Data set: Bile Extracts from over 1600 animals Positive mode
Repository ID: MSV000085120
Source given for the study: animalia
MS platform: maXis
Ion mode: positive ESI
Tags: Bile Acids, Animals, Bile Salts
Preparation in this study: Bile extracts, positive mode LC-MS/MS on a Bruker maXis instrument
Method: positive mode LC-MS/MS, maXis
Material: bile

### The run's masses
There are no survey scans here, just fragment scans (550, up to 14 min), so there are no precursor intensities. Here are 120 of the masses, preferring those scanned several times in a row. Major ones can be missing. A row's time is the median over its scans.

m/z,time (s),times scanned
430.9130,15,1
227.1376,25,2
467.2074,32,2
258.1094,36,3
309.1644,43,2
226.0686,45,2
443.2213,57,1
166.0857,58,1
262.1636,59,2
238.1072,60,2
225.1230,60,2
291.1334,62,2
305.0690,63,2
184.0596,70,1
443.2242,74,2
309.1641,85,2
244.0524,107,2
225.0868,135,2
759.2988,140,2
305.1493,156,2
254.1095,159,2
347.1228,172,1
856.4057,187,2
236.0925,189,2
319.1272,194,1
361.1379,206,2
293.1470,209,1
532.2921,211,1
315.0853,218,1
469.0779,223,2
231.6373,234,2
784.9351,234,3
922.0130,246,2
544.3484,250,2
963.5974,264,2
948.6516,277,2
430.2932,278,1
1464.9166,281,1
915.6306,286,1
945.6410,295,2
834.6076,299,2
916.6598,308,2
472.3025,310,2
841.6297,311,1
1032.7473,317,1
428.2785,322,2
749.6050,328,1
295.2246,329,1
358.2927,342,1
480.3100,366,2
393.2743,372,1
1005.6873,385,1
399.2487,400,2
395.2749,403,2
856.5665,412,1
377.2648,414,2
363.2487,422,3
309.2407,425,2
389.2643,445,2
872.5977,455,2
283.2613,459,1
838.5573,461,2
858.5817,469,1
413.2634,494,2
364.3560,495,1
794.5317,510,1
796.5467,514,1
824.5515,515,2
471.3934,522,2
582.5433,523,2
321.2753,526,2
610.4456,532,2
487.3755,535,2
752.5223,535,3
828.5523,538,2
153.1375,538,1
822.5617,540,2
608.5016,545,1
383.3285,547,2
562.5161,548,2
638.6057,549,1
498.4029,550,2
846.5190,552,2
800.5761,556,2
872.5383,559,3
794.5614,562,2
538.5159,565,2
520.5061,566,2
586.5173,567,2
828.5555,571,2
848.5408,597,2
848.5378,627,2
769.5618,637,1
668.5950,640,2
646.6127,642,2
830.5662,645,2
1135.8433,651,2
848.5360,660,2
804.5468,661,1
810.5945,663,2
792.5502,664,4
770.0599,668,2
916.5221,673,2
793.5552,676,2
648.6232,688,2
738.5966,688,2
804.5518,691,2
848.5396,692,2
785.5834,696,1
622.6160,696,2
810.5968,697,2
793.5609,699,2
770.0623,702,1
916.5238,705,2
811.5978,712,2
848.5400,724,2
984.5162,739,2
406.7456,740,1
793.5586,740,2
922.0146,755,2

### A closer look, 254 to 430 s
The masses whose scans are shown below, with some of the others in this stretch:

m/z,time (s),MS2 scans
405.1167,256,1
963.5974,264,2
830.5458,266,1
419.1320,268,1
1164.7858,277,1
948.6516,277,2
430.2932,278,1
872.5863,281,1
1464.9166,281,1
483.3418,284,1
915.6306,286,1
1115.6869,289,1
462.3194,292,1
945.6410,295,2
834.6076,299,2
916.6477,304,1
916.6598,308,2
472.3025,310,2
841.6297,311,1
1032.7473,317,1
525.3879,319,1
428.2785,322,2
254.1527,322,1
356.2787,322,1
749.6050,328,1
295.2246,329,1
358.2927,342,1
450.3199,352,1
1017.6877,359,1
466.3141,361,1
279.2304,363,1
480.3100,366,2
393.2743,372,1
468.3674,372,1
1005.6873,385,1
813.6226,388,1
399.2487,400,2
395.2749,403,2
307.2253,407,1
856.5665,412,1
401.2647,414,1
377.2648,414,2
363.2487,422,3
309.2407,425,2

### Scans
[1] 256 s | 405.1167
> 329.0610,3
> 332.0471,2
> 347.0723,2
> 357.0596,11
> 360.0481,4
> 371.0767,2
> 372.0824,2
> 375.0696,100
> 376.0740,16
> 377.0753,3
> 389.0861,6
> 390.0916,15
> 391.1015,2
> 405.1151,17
Ion C20H21O9+, likely [M+H]+ of C20H20O9; structure open. (p = 0.99).
Peaks: 357.0596 C18H13O8+; 375.0696 C18H15O9+; 389.0861 C19H17O9+; 390.0916 C19H18O9+•; 405.1151 C20H21O9+ (precursor)

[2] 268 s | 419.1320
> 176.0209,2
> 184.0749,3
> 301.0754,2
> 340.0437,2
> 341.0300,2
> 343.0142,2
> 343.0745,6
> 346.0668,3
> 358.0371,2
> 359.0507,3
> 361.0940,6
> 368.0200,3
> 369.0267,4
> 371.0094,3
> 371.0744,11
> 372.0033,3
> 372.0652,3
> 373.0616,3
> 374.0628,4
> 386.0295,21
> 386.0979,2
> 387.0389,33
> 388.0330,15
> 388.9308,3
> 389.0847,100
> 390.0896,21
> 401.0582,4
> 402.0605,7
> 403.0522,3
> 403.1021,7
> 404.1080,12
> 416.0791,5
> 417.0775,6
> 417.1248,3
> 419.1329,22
Ion C21H23O9+, likely [M+H]+ of C21H22O9; structure open. (p = 0.94). Class: Flavonoids.
Peaks: 371.0744 C19H15O8+; 389.0847 C19H17O9+; 403.1021 C20H19O9+; 404.1080 C20H20O9+•; 419.1329 C21H23O9+ (precursor)
Candidates for C21H22O9 [M+H]+, with the chance of each: 0.11 Natsudaidain, COc1ccc(-c2oc3c(OC)c(OC)c(OC)c(OC)c3c(=O)c2O)cc1OC; 0.09 8-Hydroxy-3,5,7,3',4',5'-hexamethoxyflavone, COc1cc(-c2oc3c(O)c(OC)cc(OC)c3c(=O)c2OC)cc(OC)c1OC; 0.04 Gardenin A, COc1cc(-c2cc(=O)c3c(O)c(OC)c(OC)c(OC)c3o2)cc(OC)c1OC; 0.76 other

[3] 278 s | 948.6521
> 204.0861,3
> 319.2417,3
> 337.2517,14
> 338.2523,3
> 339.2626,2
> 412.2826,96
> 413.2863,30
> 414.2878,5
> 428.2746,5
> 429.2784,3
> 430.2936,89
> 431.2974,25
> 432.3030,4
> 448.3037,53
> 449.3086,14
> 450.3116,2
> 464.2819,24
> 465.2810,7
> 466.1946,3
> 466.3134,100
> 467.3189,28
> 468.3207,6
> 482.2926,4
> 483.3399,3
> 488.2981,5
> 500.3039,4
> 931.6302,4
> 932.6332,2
Tentative composition C52H90N3O12+. This ion alone may not settle the call. (p = 0.74).
Peaks: 337.2517 C24H33O+; 412.2826 C26H38NO3+; 428.2746 C21H38N3O6+; 430.2936 C26H40NO4+; 448.3037 C26H42NO5+; 464.2819 C22H42NO9+

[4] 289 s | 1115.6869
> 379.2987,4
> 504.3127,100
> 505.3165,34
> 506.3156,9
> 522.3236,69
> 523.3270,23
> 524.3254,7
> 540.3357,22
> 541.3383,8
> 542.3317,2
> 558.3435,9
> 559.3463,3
Ion formula C58H103N2O14S2+; adduct and structure open. (p = 0.93)

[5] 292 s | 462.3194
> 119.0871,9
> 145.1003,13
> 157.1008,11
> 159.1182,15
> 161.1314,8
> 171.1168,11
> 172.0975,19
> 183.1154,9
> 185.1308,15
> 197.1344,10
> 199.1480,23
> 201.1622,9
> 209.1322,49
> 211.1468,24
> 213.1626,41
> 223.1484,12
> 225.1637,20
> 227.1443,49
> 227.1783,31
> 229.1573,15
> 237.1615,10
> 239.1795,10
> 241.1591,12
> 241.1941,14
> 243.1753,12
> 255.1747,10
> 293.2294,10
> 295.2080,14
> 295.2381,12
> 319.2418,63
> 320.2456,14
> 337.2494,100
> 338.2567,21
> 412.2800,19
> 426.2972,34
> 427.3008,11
Ion formula C27H44NO5+; adduct and structure open. (p = 1.00).
Peaks: 145.1003 C11H13+; 157.1008 C12H13+; 161.1314 C12H17+; 171.1168 C13H15+; 183.1154 C14H15+; 185.1308 C14H17+; 199.1480 C15H19+; 201.1622 C15H21+; 209.1322 C16H17+; 211.1468 C16H19+; 213.1626 C16H21+; 223.1484 C17H19+; 225.1637 C17H21+; 227.1783 C17H23+; 229.1573 C16H21O+; 237.1615 C18H21+; 239.1795 C18H23+; 241.1591 C17H21O+; 241.1941 C18H25+; 255.1747 C18H23O+; 293.2294 C15H33O5+; 319.2418 C24H31+; 337.2494 C24H33O+; 426.2972 C27H40NO3+

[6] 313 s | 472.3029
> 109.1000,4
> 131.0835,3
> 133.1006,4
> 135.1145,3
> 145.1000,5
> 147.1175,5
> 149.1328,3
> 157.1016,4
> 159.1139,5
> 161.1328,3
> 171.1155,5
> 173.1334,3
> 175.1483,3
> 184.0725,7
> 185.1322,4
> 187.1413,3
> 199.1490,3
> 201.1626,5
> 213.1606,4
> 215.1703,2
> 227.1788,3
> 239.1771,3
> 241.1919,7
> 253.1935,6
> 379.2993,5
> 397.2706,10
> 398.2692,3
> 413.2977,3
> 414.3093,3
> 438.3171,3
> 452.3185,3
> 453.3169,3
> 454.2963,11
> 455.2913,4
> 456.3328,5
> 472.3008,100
Mass differences fit H2S to 438.3171, C2H5NO2 to 397.2706. By mass alone: 161.1328 C12H17+, 157.1016 C12H13+, 149.1328 C11H17+, 145.1000 C11H13+, 133.1006 C10H13+.

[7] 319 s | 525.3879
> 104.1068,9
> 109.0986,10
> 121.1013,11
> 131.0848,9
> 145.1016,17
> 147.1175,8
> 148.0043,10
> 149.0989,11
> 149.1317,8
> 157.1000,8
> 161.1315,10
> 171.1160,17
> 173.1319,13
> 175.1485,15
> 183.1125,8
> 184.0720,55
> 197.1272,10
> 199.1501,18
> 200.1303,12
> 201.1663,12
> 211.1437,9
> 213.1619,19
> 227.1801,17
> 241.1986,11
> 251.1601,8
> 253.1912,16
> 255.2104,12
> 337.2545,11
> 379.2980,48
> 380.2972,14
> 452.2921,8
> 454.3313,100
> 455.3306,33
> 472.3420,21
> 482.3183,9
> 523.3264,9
By mass alone: 173.1319 C13H17+, 171.1160 C13H15+, 161.1315 C12H17+, 157.1000 C12H13+, 149.1317 C11H17+, 145.1016 C11H13+, 131.0848 C10H11+, 121.1013 C9H13+, 104.1068 C5H14NO+.

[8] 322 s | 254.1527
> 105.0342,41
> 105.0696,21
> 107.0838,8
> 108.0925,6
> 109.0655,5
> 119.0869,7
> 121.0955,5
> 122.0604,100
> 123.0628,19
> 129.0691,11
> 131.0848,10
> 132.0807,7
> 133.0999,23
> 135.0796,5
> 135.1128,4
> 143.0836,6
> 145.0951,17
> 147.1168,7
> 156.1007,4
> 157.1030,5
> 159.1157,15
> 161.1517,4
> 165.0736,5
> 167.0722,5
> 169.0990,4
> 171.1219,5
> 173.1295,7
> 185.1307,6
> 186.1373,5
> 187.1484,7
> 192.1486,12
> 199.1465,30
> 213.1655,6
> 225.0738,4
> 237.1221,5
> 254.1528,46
Ion formula C17H20NO+; adduct and structure open. (p = 0.99). Class: Benzene and substituted derivatives.
Peaks: 105.0342 C7H5O+; 105.0696 C8H9+; 122.0604 C7H8NO+; 129.0691 C10H9+; 131.0848 C10H11+; 132.0807 C9H10N+; 133.0999 C10H13+; 135.0796 C9H11O+; 147.1168 C11H15+; 159.1157 C12H15+; 185.1307 C14H17+; 187.1484 C14H19+; 199.1465 C15H19+; 254.1528 C17H20NO+ (precursor)

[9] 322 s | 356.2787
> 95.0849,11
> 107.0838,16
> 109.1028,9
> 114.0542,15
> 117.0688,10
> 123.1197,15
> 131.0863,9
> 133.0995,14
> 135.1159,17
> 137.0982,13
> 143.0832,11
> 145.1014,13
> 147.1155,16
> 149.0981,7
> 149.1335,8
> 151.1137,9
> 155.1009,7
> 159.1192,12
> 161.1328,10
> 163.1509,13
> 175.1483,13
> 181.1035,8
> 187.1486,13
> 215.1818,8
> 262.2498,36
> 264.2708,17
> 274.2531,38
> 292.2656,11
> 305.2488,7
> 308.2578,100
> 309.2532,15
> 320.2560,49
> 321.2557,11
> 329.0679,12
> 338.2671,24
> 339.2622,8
Ion C20H38NO4+, likely [M+H]+ of C20H37NO4; structure open. (p = 0.92).
Peaks: 95.0849 C7H11+; 114.0542 C5H8NO2+; 117.0688 C9H9+; 135.1159 C10H15+; 145.1014 C11H13+; 147.1155 C11H15+; 161.1328 C12H17+; 175.1483 C13H19+; 187.1486 C14H19+; 274.2531 C19H32N+; 308.2578 C19H34NO2+; 320.2560 C20H34NO2+; 338.2671 C20H36NO3+

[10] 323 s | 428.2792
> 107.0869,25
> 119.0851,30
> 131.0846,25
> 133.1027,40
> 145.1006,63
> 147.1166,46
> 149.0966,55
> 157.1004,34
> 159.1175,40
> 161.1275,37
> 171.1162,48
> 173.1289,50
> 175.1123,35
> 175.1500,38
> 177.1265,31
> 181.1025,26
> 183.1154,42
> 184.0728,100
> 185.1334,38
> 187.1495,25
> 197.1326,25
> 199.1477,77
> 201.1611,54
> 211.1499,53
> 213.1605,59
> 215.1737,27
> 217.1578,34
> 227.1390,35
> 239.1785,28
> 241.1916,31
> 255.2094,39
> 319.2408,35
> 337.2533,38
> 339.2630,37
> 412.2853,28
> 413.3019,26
By mass alone: 171.1162 C13H15+, 157.1004 C12H13+, 149.0966 C10H13O+, 147.1166 C11H15+, 145.1006 C11H13+, 131.0846 C10H11+, 119.0851 C9H11+.

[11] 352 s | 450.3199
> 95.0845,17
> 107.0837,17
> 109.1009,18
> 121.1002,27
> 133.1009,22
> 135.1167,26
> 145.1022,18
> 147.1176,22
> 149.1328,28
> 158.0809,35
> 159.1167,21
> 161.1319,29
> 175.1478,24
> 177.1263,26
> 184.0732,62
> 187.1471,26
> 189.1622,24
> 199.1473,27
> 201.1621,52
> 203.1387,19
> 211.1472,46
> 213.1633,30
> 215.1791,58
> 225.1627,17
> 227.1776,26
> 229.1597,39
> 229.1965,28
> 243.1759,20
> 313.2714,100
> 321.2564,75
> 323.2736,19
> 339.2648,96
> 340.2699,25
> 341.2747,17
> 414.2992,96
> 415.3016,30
C26H44NO5+ fits the precursor's mass; [M+H]+ of C26H43NO5. Structure not assigned.
Peaks: 95.0845 C7H11+; 109.1009 C8H13+; 121.1002 C9H13+; 133.1009 C10H13+; 135.1167 C10H15+; 149.1328 C11H17+; 158.0809 C7H12NO3+; 159.1167 C12H15+; 161.1319 C12H17+; 175.1478 C13H19+; 177.1263 C12H17O+; 187.1471 C14H19+; 189.1622 C14H21+; 199.1473 C15H19+; 201.1621 C15H21+; 211.1472 C16H19+; 213.1633 C16H21+; 215.1791 C16H23+; 225.1627 C17H21+; 227.1776 C17H23+; 313.2714 C19H37O3+; 321.2564 C24H33+; 323.2736 C24H35+; 339.2648 C24H35O+; 414.2992 C26H40NO3+

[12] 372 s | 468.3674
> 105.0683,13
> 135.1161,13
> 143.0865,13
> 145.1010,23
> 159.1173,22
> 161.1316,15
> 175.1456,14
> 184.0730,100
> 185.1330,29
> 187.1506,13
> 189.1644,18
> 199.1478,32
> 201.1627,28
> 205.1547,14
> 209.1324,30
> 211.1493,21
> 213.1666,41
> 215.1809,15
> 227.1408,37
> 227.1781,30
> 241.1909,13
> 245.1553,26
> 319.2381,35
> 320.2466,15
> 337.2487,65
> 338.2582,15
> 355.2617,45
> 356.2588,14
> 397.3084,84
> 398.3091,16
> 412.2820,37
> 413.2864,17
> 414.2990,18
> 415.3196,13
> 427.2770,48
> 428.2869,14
By mass alone: 161.1316 C12H17+, 159.1173 C12H15+, 145.1010 C11H13+, 135.1161 C10H15+.

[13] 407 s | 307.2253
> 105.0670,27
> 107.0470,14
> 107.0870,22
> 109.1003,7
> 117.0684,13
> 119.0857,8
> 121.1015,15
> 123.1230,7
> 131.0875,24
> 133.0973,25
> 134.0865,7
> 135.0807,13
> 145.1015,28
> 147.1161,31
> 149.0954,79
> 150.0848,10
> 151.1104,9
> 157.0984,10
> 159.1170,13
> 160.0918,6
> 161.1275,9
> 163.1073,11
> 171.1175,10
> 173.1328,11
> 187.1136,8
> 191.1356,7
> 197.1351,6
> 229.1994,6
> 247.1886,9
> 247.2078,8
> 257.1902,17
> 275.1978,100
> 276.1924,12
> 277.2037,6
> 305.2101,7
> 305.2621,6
Ion formula C19H31O3+; adduct and structure open. (p = 0.99).
Peaks: 109.1003 C8H13+; 117.0684 C9H9+; 119.0857 C9H11+; 121.1015 C9H13+; 135.0807 C9H11O+; 145.1015 C11H13+; 147.1161 C11H15+; 149.0954 C10H13O+; 151.1104 C10H15O+; 159.1170 C12H15+; 173.1328 C13H17+; 257.1902 C18H25O+; 275.1978 C18H27O2+

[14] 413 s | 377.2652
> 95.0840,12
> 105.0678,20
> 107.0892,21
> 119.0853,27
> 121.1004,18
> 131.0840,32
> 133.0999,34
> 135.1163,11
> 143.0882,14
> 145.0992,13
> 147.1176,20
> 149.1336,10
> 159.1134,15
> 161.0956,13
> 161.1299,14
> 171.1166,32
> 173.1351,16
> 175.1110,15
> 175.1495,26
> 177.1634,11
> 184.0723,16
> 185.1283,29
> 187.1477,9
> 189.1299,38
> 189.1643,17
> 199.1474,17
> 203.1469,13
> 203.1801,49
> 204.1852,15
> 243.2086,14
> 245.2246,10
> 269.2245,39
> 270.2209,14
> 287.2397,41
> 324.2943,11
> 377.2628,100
Mass differences fit C5H8O4 to 245.2246. By mass alone: 171.1166 C13H15+, 135.1163 C10H15+, 121.1004 C9H13+, 119.0853 C9H11+.

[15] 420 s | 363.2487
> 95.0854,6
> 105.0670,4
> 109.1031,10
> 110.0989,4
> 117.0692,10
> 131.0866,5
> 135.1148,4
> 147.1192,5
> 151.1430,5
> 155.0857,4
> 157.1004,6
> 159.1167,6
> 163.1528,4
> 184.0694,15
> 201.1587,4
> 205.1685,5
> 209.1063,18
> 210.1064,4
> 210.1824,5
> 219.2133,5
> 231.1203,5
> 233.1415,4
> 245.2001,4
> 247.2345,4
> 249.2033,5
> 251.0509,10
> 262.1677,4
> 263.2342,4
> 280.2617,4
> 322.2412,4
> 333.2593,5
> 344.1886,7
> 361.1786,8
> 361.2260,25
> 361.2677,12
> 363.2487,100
By mass alone: 159.1167 C12H15+, 157.1004 C12H13+, 155.0857 C12H11+, 117.0692 C9H9+, 95.0854 C7H11+.

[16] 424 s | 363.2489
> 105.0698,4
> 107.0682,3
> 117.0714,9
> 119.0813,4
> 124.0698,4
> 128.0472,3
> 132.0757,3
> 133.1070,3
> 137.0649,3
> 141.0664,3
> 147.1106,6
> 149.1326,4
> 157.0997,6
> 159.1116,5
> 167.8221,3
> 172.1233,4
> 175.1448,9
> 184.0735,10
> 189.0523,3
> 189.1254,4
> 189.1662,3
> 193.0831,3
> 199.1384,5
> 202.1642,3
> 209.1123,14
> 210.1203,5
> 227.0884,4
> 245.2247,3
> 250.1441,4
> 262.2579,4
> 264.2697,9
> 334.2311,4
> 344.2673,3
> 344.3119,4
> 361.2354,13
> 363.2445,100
By mass alone: 149.1326 C11H17+, 105.0698 C8H9+.

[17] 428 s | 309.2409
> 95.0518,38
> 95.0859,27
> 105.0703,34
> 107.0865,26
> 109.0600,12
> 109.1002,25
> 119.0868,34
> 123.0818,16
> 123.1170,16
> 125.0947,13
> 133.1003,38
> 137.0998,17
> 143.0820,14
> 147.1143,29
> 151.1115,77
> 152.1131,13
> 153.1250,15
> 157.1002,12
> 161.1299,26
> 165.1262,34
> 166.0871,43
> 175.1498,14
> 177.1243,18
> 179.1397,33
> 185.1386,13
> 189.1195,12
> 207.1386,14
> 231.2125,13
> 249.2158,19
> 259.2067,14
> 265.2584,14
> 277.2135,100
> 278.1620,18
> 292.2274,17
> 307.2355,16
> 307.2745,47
Ion formula C19H33O3+; adduct and structure open.

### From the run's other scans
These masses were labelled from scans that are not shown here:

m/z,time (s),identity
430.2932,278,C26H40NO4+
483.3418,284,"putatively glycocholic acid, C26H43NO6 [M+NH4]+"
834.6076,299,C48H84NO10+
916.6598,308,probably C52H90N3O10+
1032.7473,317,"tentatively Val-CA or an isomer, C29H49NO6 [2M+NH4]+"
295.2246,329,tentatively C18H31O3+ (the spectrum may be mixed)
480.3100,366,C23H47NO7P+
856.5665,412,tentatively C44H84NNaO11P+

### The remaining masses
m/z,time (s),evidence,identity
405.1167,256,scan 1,probably C20H20O9 [M+H]+
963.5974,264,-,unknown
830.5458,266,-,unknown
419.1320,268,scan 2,probably C21H22O9 [M+H]+
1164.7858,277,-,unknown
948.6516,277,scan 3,tentatively C52H90N3O12+
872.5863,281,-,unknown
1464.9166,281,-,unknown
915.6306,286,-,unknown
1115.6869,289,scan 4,C58H103N2O14S2+
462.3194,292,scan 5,C27H44NO5+
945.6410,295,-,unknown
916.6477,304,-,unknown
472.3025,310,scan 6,unknown
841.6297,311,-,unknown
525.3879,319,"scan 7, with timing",probably [M+NH4]+ of the molecule that gives 1032.7473 (tentatively Val-CA or an isomer)
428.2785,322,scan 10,unknown
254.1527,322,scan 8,C17H20NO+
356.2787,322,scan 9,probably C20H37NO4 [M+H]+
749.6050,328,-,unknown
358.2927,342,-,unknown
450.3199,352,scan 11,probably C26H43NO5 [M+H]+
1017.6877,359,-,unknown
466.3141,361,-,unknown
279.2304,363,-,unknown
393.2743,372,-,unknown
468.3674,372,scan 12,unknown
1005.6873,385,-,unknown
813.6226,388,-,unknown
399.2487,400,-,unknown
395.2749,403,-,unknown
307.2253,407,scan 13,C19H31O3+
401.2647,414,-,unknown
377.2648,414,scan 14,unknown
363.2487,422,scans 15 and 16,unknown
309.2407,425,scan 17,probably C19H33O3+

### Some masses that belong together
- At 317 s, 2 masses probably come from one molecule, tentatively Val-CA or an isomer (C29H49NO6): 1032.7473 [2M+NH4]+ and 525.3879 [M+NH4]+.